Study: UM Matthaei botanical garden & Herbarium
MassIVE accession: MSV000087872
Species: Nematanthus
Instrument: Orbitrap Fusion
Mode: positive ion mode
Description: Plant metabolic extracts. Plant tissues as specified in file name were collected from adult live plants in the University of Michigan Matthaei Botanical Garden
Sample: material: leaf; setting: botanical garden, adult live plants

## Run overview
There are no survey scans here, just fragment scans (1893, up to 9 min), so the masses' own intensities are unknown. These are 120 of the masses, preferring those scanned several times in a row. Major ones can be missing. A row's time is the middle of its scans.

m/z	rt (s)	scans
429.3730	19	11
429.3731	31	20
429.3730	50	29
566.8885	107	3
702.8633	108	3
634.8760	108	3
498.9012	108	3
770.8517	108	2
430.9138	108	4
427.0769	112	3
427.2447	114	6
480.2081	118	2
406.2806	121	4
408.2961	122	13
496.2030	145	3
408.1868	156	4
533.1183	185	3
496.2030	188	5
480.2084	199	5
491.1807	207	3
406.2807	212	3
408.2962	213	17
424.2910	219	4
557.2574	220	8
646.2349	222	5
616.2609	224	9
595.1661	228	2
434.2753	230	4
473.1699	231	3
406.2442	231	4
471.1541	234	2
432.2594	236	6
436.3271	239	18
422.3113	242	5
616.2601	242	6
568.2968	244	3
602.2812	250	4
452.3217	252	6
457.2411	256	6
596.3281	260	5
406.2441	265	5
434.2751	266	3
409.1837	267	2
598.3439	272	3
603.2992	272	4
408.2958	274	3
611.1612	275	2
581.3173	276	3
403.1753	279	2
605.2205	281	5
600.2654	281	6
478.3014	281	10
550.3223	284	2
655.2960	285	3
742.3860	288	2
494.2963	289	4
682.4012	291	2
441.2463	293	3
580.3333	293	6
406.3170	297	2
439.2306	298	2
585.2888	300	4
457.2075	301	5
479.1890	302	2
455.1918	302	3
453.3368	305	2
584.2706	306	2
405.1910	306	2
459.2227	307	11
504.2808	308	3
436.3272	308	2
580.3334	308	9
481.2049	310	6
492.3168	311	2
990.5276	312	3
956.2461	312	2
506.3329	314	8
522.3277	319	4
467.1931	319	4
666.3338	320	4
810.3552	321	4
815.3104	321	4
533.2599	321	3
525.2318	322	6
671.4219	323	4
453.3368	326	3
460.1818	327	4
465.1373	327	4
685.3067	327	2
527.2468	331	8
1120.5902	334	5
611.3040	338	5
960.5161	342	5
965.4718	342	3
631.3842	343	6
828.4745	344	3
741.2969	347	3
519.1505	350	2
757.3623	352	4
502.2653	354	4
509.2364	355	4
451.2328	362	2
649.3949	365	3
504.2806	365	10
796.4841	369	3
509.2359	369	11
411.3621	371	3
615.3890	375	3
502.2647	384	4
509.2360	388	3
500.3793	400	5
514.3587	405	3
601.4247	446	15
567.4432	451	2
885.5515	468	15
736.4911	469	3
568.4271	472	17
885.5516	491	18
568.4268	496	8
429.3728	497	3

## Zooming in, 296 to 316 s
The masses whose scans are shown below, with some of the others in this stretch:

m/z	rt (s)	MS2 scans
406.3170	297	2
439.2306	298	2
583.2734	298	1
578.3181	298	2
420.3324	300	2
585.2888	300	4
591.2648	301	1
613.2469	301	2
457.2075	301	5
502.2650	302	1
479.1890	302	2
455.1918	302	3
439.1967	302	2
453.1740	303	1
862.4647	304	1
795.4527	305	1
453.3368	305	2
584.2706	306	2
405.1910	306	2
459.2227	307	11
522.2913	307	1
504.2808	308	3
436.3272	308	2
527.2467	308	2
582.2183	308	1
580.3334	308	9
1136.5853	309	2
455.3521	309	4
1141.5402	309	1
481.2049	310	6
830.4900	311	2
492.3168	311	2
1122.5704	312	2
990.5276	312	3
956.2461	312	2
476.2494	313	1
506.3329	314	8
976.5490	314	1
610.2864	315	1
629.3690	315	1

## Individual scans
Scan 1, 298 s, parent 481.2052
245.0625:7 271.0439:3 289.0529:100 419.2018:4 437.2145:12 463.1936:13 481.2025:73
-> Likely formula C22H34O10 ([M+Na]+, ion C22H34NaO10+). (p = 0.98).
Annotated peaks:
m/z 245.0625 C8H14NaO7+
m/z 289.0529 C9H14NaO9+
m/z 437.2145 C21H34NaO8+ (loss of CO2)
m/z 463.1936 C22H32NaO9+ (loss of H2O)
m/z 481.2025 C22H34NaO10+ (precursor)
Chance of each structure for C22H34O10 [M+Na]+:
CC1=CC(O)CC(C)(C)C1C=CC(C)OC1OC(COC(=O)CC(=O)O)C(O)C(O)C1O (in silico), p=0.10
CC1=C(C=CC(C)O)C(C)(C)CC(OC2OC(COC(=O)CC(=O)O)C(O)C(O)C2O)C1 (in silico), p=0.04
none of these, p=0.86

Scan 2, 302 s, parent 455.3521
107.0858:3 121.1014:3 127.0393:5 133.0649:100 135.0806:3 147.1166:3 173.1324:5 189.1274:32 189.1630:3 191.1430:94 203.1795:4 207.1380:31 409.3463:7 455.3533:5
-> Composition C30H47O3+; not identified further. (p = 0.97).
Annotated peaks:
m/z 127.0393 C6H7O3+
m/z 133.0649 C9H9O+
m/z 173.1324 C13H17+
m/z 189.1274 C13H17O+
m/z 191.1430 C13H19O+
m/z 203.1795 C15H23+
m/z 207.1380 C13H19O2+
m/z 409.3463 C29H45O+ (loss of CH2O2)
m/z 455.3533 C30H47O3+ (precursor)

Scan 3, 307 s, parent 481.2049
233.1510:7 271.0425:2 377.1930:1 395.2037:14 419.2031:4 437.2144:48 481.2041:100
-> Likely formula C22H34O10 ([M+Na]+, ion C22H34NaO10+). (p = 0.97).
Annotated peaks:
m/z 233.1510 C13H22NaO2+
m/z 271.0425 C9H12NaO8+
m/z 395.2037 C19H32NaO7+ (loss of C3H2O3)
m/z 419.2031 C21H32NaO7+ (loss of CH2O3)
m/z 437.2144 C21H34NaO8+ (loss of CO2)
m/z 481.2041 C22H34NaO10+ (precursor)
Chance of each structure for C22H34O10 [M+Na]+:
CC1=CC(=O)CC(C)(C)C1CCC(C)OC1OC(COC(=O)CC(=O)O)C(O)C(O)C1O, p=0.35
none of these, p=0.65

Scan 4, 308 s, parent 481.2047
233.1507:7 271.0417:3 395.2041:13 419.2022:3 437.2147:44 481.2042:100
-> Likely formula C22H34O10 ([M+Na]+, ion C22H34NaO10+). (p = 0.97).
Annotated peaks:
m/z 233.1507 C13H22NaO2+
m/z 271.0417 C9H12NaO8+
m/z 395.2041 C19H32NaO7+ (loss of C3H2O3)
m/z 437.2147 C21H34NaO8+ (loss of CO2)
m/z 481.2042 C22H34NaO10+ (precursor)
Chance of each structure for C22H34O10 [M+Na]+:
CC1=CC(=O)CC(C)(C)C1CCC(C)OC1OC(COC(=O)CC(=O)O)C(O)C(O)C1O, p=0.35
none of these, p=0.65

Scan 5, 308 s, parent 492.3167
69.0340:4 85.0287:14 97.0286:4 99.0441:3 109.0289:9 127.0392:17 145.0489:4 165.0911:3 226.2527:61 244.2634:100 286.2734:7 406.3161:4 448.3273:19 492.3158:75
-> Ion formula probably C24H46NO9+. (p = 0.51).
Annotated peaks:
m/z 69.0340 C4H5O+
m/z 85.0287 C4H5O2+
m/z 97.0286 C5H5O2+
m/z 109.0289 C6H5O2+
m/z 127.0392 C6H7O3+
m/z 226.2527 C15H32N+
m/z 244.2634 C15H34NO+
m/z 286.2734 C17H36NO2+
m/z 406.3161 C21H44NO6+ (loss of C3H2O3)
m/z 448.3273 C23H46NO7+ (loss of CO2)
m/z 492.3158 C24H46NO9+ (precursor)

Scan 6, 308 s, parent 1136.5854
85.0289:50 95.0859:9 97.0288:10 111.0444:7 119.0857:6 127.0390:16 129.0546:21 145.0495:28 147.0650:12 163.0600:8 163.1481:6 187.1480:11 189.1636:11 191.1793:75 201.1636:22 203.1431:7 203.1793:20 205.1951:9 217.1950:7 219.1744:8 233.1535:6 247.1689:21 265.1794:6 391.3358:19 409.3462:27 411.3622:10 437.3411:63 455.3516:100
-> Tentatively Lablaboside B, CC1OC(OC2C(OC3C(OC4CCC5(C)C(CCC6(C)C5CC=C5C7CC(C)(C)CCC7(C(=O)OC7OC(CO)C(O)C(O)C7O)CCC56C)C4(C)CO)OC(C(=O)O)C(O)C3O)OC(CO)C(O)C2O)C(O)C(O)C1O or a related isomer (C54H86O24, [M+NH4]+). (p = 0.52). Class: Prenol lipids.
Annotated peaks:
m/z 85.0289 C4H5O2+
m/z 95.0859 C7H11+
m/z 97.0288 C5H5O2+
m/z 111.0444 C6H7O2+
m/z 119.0857 C9H11+
m/z 127.0390 C6H7O3+
m/z 129.0546 C6H9O3+
m/z 145.0495 C6H9O4+
m/z 147.0650 C6H11O4+
m/z 163.0600 C6H11O5+
m/z 163.1481 C12H19+
m/z 187.1480 C14H19+
m/z 189.1636 C14H21+
m/z 191.1793 C14H23+
m/z 201.1636 C15H21+
m/z 203.1431 C14H19O+
m/z 203.1793 C15H23+
m/z 205.1951 C15H25+
m/z 217.1950 C16H25+
m/z 219.1744 C15H23O+
m/z 233.1535 C15H21O2+
m/z 247.1689 C16H23O2+
m/z 265.1794 C16H25O3+
m/z 391.3358 C29H43+
m/z 409.3462 C29H45O+
m/z 411.3622 C29H47O+
m/z 437.3411 C30H45O2+
m/z 455.3516 C30H47O3+

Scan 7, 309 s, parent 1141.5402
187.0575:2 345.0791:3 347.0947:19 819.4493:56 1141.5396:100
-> Comes out with scan 6, and together they fit one molecule, C54H86O24, as [M+NH4]+ there and [M+Na]+ here. The ion is then C54H86NaO24+.
Annotated peaks:
m/z 187.0575 C6H12NaO5+
m/z 345.0791 C12H18NaO10+
m/z 347.0947 C12H20NaO10+
m/z 1141.5396 C54H86NaO24+ (precursor)

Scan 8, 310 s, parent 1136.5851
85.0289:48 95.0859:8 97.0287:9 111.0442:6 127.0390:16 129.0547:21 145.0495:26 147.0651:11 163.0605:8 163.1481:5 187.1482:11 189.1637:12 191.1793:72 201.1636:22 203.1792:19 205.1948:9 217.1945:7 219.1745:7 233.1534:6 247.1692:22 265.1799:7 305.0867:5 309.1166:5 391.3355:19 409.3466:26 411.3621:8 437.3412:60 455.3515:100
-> Tentatively Lablaboside B, CC1OC(OC2C(OC3C(OC4CCC5(C)C(CCC6(C)C5CC=C5C7CC(C)(C)CCC7(C(=O)OC7OC(CO)C(O)C(O)C7O)CCC56C)C4(C)CO)OC(C(=O)O)C(O)C3O)OC(CO)C(O)C2O)C(O)C(O)C1O or a related isomer (C54H86O24, [M+NH4]+). (p = 0.52). Class: Prenol lipids.
Annotated peaks:
m/z 85.0289 C4H5O2+
m/z 95.0859 C7H11+
m/z 97.0287 C5H5O2+
m/z 111.0442 C6H7O2+
m/z 127.0390 C6H7O3+
m/z 129.0547 C6H9O3+
m/z 145.0495 C6H9O4+
m/z 147.0651 C6H11O4+
m/z 163.0605 C6H11O5+
m/z 163.1481 C12H19+
m/z 187.1482 C14H19+
m/z 189.1637 C14H21+
m/z 191.1793 C14H23+
m/z 201.1636 C15H21+
m/z 203.1792 C15H23+
m/z 205.1948 C15H25+
m/z 217.1945 C16H25+
m/z 219.1745 C15H23O+
m/z 233.1534 C15H21O2+
m/z 247.1692 C16H23O2+
m/z 265.1799 C16H25O3+
m/z 305.0867 C12H17O9+
m/z 391.3355 C29H43+
m/z 409.3466 C29H45O+
m/z 411.3621 C29H47O+
m/z 437.3412 C30H45O2+
m/z 455.3515 C30H47O3+

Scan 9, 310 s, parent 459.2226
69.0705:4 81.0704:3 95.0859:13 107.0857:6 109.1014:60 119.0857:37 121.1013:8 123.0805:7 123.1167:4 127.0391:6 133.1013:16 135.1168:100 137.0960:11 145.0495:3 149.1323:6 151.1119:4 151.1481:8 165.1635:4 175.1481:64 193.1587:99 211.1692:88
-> Comes out with scan 1, and the two masses fit one molecule, C22H34O10, as [M+Na]+ there and [M+H]+ here. Tentatively CC1=CC(=O)CC(C)(C)C1CCC(C)OC1OC(COC(=O)CC(=O)O)C(O)C(O)C1O or a related isomer (C22H34O10, [M+H]+). (p = 0.70). Class: Fatty Acyls.
Annotated peaks:
m/z 95.0859 C7H11+
m/z 107.0857 C8H11+
m/z 109.1014 C8H13+
m/z 119.0857 C9H11+
m/z 121.1013 C9H13+
m/z 123.0805 C8H11O+
m/z 127.0391 C6H7O3+
m/z 133.1013 C10H13+
m/z 135.1168 C10H15+
m/z 137.0960 C9H13O+
m/z 149.1323 C11H17+
m/z 151.1481 C11H19+
m/z 175.1481 C13H19+
m/z 193.1587 C13H21O+
m/z 211.1692 C13H23O2+

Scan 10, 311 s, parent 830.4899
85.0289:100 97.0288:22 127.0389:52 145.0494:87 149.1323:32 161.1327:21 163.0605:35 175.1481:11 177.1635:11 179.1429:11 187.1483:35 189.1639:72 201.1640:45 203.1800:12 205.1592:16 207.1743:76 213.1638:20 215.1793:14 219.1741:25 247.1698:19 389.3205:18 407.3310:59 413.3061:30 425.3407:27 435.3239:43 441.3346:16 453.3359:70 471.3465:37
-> Tentatively CC1(C)CCC2(C(=O)OC3OC(CO)C(O)C(O)C3OC3OC(CO)C(O)C(O)C3O)CCC3(C)C(=CCC4C5(C)CC(O)C(O)C(C)(C)C5CCC43C)C2C1O or a related isomer (C42H68O15, [M+NH4]+). (p = 0.52). Class: Prenol lipids.
Annotated peaks:
m/z 85.0289 C4H5O2+
m/z 97.0288 C5H5O2+
m/z 127.0389 C6H7O3+
m/z 145.0494 C6H9O4+
m/z 149.1323 C11H17+
m/z 161.1327 C12H17+
m/z 163.0605 C6H11O5+
m/z 175.1481 C13H19+
m/z 177.1635 C13H21+
m/z 179.1429 C12H19O+
m/z 187.1483 C14H19+
m/z 189.1639 C14H21+
m/z 201.1640 C15H21+
m/z 203.1800 C15H23+
m/z 205.1592 C14H21O+
m/z 207.1743 C14H23O+
m/z 213.1638 C16H21+
m/z 215.1793 C16H23+
m/z 219.1741 C15H23O+
m/z 247.1698 C16H23O2+
m/z 389.3205 C29H41+
m/z 407.3310 C29H43O+
m/z 413.3061 C27H41O3+
m/z 425.3407 C29H45O2+
m/z 435.3239 C30H43O2+
m/z 441.3346 C29H45O3+
m/z 453.3359 C30H45O3+
m/z 471.3465 C30H47O4+
Chance of each structure for C42H68O15 [M+NH4]+:
CC1(C)CCC2(C(=O)OC3OC(CO)C(O)C(O)C3OC3OC(CO)C(O)C(O)C3O)CCC3(C)C(=CCC4C5(C)CC(O)C(O)C(C)(C)C5CCC43C)C2C1O, p=0.33
CC1(C)CCC2(C(=O)OC3OC(COC4OC(CO)C(O)C(O)C4O)C(O)C(O)C3O)CCC3(C)C(=CCC4C5(C)CC(O)C(O)C(C)(C)C5CCC43C)C2C1O, p=0.03
none of these, p=0.64

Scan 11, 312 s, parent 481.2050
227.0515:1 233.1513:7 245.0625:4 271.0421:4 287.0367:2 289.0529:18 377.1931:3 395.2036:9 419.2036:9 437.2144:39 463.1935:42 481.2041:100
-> Comes out with scan 9, and the two masses fit one molecule, C22H34O10, as [M+H]+ there and [M+Na]+ here. That would make the ion C22H34NaO10+.
Annotated peaks:
m/z 233.1513 C13H22NaO2+
m/z 245.0625 C8H14NaO7+
m/z 271.0421 C9H12NaO8+
m/z 287.0367 C9H12NaO9+
m/z 289.0529 C9H14NaO9+
m/z 377.1931 C19H30NaO6+
m/z 395.2036 C19H32NaO7+ (loss of C3H2O3)
m/z 419.2036 C21H32NaO7+ (loss of CH2O3)
m/z 437.2144 C21H34NaO8+ (loss of CO2)
m/z 463.1935 C22H32NaO9+ (loss of H2O)
m/z 481.2041 C22H34NaO10+ (precursor)
Chance of each structure for C22H34O10 [M+Na]+:
CC1=CC(O)CC(C)(C)C1C=CC(C)OC1OC(COC(=O)CC(=O)O)C(O)C(O)C1O (in silico), p=0.10
CC1=C(C=CC(C)O)C(C)(C)CC(OC2OC(COC(=O)CC(=O)O)C(O)C(O)C2O)C1 (in silico), p=0.04
none of these, p=0.86

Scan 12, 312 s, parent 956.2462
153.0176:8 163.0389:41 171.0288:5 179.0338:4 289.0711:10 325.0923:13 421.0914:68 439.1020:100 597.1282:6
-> Ion formula probably C44H46NO23+. (p = 0.51).
Annotated peaks:
m/z 153.0176 C7H5O4+
m/z 163.0389 C9H7O3+
m/z 171.0288 C7H7O5+
m/z 179.0338 C9H7O4+
m/z 289.0711 C15H13O6+
m/z 325.0923 C15H17O8+
m/z 421.0914 C23H17O8+
m/z 439.1020 C23H19O9+
m/z 597.1282 C22H29O19+

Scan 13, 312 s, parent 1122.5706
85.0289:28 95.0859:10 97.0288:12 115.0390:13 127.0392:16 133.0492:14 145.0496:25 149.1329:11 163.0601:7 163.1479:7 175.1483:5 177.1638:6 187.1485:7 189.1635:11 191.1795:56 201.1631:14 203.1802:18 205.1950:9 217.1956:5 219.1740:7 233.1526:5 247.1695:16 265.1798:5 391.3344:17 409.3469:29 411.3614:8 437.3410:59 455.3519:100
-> Tentatively CC1(C)CCC2(C(=O)OC3OCC(O)C(OC4OC(CO)C(O)C(O)C4O)C3O)C(O)CC3(C)C(=CCC4C5(C)CCC(OC6OC(C(=O)O)C(O)C(O)C6OC6OC(CO)C(O)C(O)C6O)C(C)(C)C5CCC43C)C2C1 or a related isomer (C53H84O24, [M+NH4]+). (p = 0.52). Class: Prenol lipids.
Annotated peaks:
m/z 85.0289 C4H5O2+
m/z 95.0859 C7H11+
m/z 97.0288 C5H5O2+
m/z 115.0390 C5H7O3+
m/z 127.0392 C6H7O3+
m/z 133.0492 C5H9O4+
m/z 145.0496 C6H9O4+
m/z 149.1329 C11H17+
m/z 163.0601 C6H11O5+
m/z 163.1479 C12H19+
m/z 175.1483 C13H19+
m/z 177.1638 C13H21+
m/z 187.1485 C14H19+
m/z 189.1635 C14H21+
m/z 191.1795 C14H23+
m/z 201.1631 C15H21+
m/z 203.1802 C15H23+
m/z 205.1950 C15H25+
m/z 217.1956 C16H25+
m/z 219.1740 C15H23O+
m/z 233.1526 C15H21O2+
m/z 247.1695 C16H23O2+
m/z 265.1798 C16H25O3+
m/z 391.3344 C29H43+
m/z 409.3469 C29H45O+
m/z 411.3614 C29H47O+
m/z 437.3410 C30H45O2+
m/z 455.3519 C30H47O3+

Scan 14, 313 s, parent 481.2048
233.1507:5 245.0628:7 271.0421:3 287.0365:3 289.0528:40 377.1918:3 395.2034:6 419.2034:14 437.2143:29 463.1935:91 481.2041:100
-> Elutes with scan 9, and together they fit one molecule, C22H34O10, as [M+H]+ there and [M+Na]+ here. The ion is then C22H34NaO10+.
Annotated peaks:
m/z 233.1507 C13H22NaO2+
m/z 245.0628 C8H14NaO7+
m/z 289.0528 C9H14NaO9+
m/z 395.2034 C19H32NaO7+ (loss of C3H2O3)
m/z 419.2034 C21H32NaO7+ (loss of CH2O3)
m/z 437.2143 C21H34NaO8+ (loss of CO2)
m/z 463.1935 C22H32NaO9+ (loss of H2O)
m/z 481.2041 C22H34NaO10+ (precursor)
Chance of each structure for C22H34O10 [M+Na]+:
CC1=CC(O)CC(C)(C)C1C=CC(C)OC1OC(COC(=O)CC(=O)O)C(O)C(O)C1O (in silico), p=0.10
CC1=C(C=CC(C)O)C(C)(C)CC(OC2OC(COC(=O)CC(=O)O)C(O)C(O)C2O)C1 (in silico), p=0.04
none of these, p=0.86

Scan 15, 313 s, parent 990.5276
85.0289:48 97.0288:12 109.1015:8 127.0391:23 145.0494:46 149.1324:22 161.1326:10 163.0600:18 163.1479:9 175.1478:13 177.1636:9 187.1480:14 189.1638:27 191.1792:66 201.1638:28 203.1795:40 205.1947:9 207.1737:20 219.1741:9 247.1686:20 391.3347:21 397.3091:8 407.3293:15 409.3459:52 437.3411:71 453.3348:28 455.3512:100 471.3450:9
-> Tentatively CC1(C)CCC2(C(=O)OC3OC(CO)C(O)C(O)C3O)CCC3(C)C(=CCC4C5(C)CCC(OC6OC(C(=O)O)C(O)C(O)C6OC6OC(CO)C(O)C(O)C6O)C(C)(CO)C5CCC43C)C2C1 or a related isomer (C48H76O20, [M+NH4]+). (p = 0.52). Class: Prenol lipids.
Annotated peaks:
m/z 85.0289 C4H5O2+
m/z 97.0288 C5H5O2+
m/z 109.1015 C8H13+
m/z 127.0391 C6H7O3+
m/z 145.0494 C6H9O4+
m/z 149.1324 C11H17+
m/z 161.1326 C12H17+
m/z 163.0600 C6H11O5+
m/z 163.1479 C12H19+
m/z 175.1478 C13H19+
m/z 177.1636 C13H21+
m/z 187.1480 C14H19+
m/z 189.1638 C14H21+
m/z 191.1792 C14H23+
m/z 201.1638 C15H21+
m/z 203.1795 C15H23+
m/z 205.1947 C15H25+
m/z 207.1737 C14H23O+
m/z 219.1741 C15H23O+
m/z 247.1686 C16H23O2+
m/z 391.3347 C29H43+
m/z 397.3091 C27H41O2+
m/z 407.3293 C29H43O+
m/z 409.3459 C29H45O+
m/z 437.3411 C30H45O2+
m/z 453.3348 C30H45O3+
m/z 455.3512 C30H47O3+
m/z 471.3450 C30H47O4+
Chance of each structure for C48H76O20 [M+NH4]+:
CC1(C)CCC2(C(=O)OC3OC(CO)C(O)C(O)C3O)CCC3(C)C(=CCC4C5(C)CCC(OC6OC(C(=O)O)C(O)C(O)C6OC6OC(CO)C(O)C(O)C6O)C(C)(CO)C5CCC43C)C2C1, p=0.10
CC1(C)CCC2(C(=O)OC3OC(CO)C(O)C(O)C3O)CCC3(C)C(=CCC4C5(C)CCC(OC6OC(C(=O)O)C(O)C(OC7OC(CO)C(O)C(O)C7O)C6O)C(C)(CO)C5CCC43C)C2C1, p=0.03
none of these, p=0.87

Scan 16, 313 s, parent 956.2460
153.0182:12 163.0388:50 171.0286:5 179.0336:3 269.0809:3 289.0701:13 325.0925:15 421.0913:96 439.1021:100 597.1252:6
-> Ion formula probably C44H46NO23+. (p = 0.51).
Annotated peaks:
m/z 153.0182 C7H5O4+
m/z 163.0388 C9H7O3+
m/z 171.0286 C7H7O5+
m/z 289.0701 C15H13O6+
m/z 325.0925 C15H17O8+
m/z 421.0913 C23H17O8+
m/z 439.1021 C23H19O9+
m/z 597.1252 C29H25O14+

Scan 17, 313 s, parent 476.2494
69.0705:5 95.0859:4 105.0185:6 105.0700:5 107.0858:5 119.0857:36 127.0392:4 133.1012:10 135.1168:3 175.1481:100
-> This mass peaks at the same time as that of scan 1, and together they fit one molecule, C22H34O10, as [M+Na]+ there and [M+NH4]+ here. That would make the ion C22H38NO10+.
Annotated peaks:
m/z 69.0705 C5H9+
m/z 105.0185 C3H5O4+
m/z 105.0700 C8H9+
m/z 107.0858 C8H11+
m/z 119.0857 C9H11+
m/z 127.0392 C6H7O3+
m/z 133.1012 C10H13+
m/z 175.1481 C13H19+

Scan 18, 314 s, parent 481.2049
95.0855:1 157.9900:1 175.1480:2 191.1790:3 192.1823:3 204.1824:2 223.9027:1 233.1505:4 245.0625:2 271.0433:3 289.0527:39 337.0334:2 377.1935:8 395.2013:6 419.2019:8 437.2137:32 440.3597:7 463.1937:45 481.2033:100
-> Elutes with scan 9, and together they fit one molecule, C22H34O10, as [M+H]+ there and [M+Na]+ here. So this ion is probably C22H34NaO10+.
Annotated peaks:
m/z 175.1480 C13H19+
m/z 191.1790 C14H23+
m/z 233.1505 C13H22NaO2+
m/z 245.0625 C8H14NaO7+
m/z 271.0433 C9H12NaO8+
m/z 289.0527 C9H14NaO9+
m/z 377.1935 C19H30NaO6+
m/z 437.2137 C21H34NaO8+ (loss of CO2)
m/z 463.1937 C22H32NaO9+ (loss of H2O)
m/z 481.2033 C22H34NaO10+ (precursor)
Chance of each structure for C22H34O10 [M+Na]+:
CC1=CC(O)CC(C)(C)C1C=CC(C)OC1OC(COC(=O)CC(=O)O)C(O)C(O)C1O (in silico), p=0.10
CC1=C(C=CC(C)O)C(C)(C)CC(OC2OC(COC(=O)CC(=O)O)C(O)C(O)C2O)C1 (in silico), p=0.04
none of these, p=0.86

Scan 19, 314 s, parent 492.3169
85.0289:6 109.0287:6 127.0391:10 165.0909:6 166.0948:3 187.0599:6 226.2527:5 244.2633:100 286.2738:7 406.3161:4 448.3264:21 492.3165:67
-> Ion formula probably C24H46NO9+. (p = 0.51).
Annotated peaks:
m/z 85.0289 C4H5O2+
m/z 109.0287 C6H5O2+
m/z 127.0391 C6H7O3+
m/z 165.0909 C10H13O2+
m/z 187.0599 C8H11O5+
m/z 226.2527 C15H32N+
m/z 244.2633 C15H34NO+
m/z 286.2738 C17H36NO2+
m/z 448.3264 C23H46NO7+ (loss of CO2)
m/z 492.3165 C24H46NO9+ (precursor)

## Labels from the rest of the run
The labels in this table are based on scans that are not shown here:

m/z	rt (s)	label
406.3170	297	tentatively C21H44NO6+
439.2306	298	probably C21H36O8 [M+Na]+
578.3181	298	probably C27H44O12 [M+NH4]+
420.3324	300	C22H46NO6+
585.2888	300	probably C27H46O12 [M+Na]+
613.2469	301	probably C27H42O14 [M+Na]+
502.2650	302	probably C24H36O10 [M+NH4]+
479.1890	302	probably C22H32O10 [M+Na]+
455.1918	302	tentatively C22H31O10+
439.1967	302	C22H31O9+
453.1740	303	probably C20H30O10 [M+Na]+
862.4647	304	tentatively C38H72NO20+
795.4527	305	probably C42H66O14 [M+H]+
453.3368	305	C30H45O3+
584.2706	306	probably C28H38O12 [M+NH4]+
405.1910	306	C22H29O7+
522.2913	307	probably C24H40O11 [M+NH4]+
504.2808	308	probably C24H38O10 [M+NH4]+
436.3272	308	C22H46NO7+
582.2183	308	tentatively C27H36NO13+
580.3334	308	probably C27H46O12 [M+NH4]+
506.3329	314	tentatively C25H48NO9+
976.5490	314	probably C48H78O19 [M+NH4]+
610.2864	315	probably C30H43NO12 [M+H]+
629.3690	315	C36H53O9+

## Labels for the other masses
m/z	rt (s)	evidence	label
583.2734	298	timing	probably [M+Na]+ of the molecule that gives 578.3181 (C27H44O12)
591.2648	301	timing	probably [M+H]+ of the molecule that gives 613.2469 (C27H42O14)
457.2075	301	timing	probably [M+H]+ of the molecule that gives 479.1890 (C22H32O10)
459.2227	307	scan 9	tentatively CC1=CC(=O)CC(C)(C)C1CCC(C)OC1OC(COC(=O)CC(=O)O)C(O)C(O)C1O or an isomer, C22H34O10 [M+H]+
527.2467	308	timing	probably [M+Na]+ of the molecule that gives 522.2913 (C24H40O11)
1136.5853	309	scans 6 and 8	tentatively Lablaboside B or an isomer, C54H86O24 [M+NH4]+
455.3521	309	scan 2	C30H47O3+
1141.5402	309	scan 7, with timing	probably [M+Na]+ of the molecule that gives 1136.5853 (tentatively Lablaboside B or an isomer)
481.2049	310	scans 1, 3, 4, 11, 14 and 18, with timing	probably [M+Na]+ of the molecule that gives 459.2227 (C22H34O10)
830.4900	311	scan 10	tentatively CC1(C)CCC2(C(=O)OC3OC(CO)C(O)C(O)C3OC3OC(CO)C(O)C(O)C3O)CCC3(C)C(=CCC4C5(C)CC(O)C(O)C(C)(C)C5CCC43C)C2C1O or an isomer, C42H68O15 [M+NH4]+
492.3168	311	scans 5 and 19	tentatively C24H46NO9+
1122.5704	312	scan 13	tentatively CC1(C)CCC2(C(=O)OC3OCC(O)C(OC4OC(CO)C(O)C(O)C4O)C3O)C(O)CC3(C)C(=CCC4C5(C)CCC(OC6OC(C(=O)O)C(O)C(O)C6OC6OC(CO)C(O)C(O)C6O)C(C)(C)C5CCC43C)C2C1 or an isomer, C53H84O24 [M+NH4]+
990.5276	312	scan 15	tentatively CC1(C)CCC2(C(=O)OC3OC(CO)C(O)C(O)C3O)CCC3(C)C(=CCC4C5(C)CCC(OC6OC(C(=O)O)C(O)C(O)C6OC6OC(CO)C(O)C(O)C6O)C(C)(CO)C5CCC43C)C2C1 or an isomer, C48H76O20 [M+NH4]+
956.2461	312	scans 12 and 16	tentatively C44H46NO23+
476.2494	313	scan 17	probably C22H34O10 [M+NH4]+

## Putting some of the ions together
- At 298 s, 2 masses probably come from one molecule, C27H44O12: 578.3181 [M+NH4]+ and 583.2734 [M+Na]+.
- At 301 s, 2 masses probably come from one molecule, C27H42O14: 613.2469 [M+Na]+ and 591.2648 [M+H]+.
- At 302 s, 2 masses probably come from one molecule, C22H32O10: 479.1890 [M+Na]+ and 457.2075 [M+H]+.
- At 307 s, 2 masses probably come from one molecule, tentatively CC1=CC(=O)CC(C)(C)C1CCC(C)OC1OC(COC(=O)CC(=O)O)C(O)C(O)C1O or an isomer (C22H34O10): 459.2227 [M+H]+ and 481.2049 [M+Na]+.
- At 307 s, 2 masses probably come from one molecule, C24H40O11: 522.2913 [M+NH4]+ and 527.2467 [M+Na]+.
- At 309 s, 2 masses probably come from one molecule, tentatively Lablaboside B or an isomer (C54H86O24): 1136.5853 [M+NH4]+ and 1141.5402 [M+Na]+.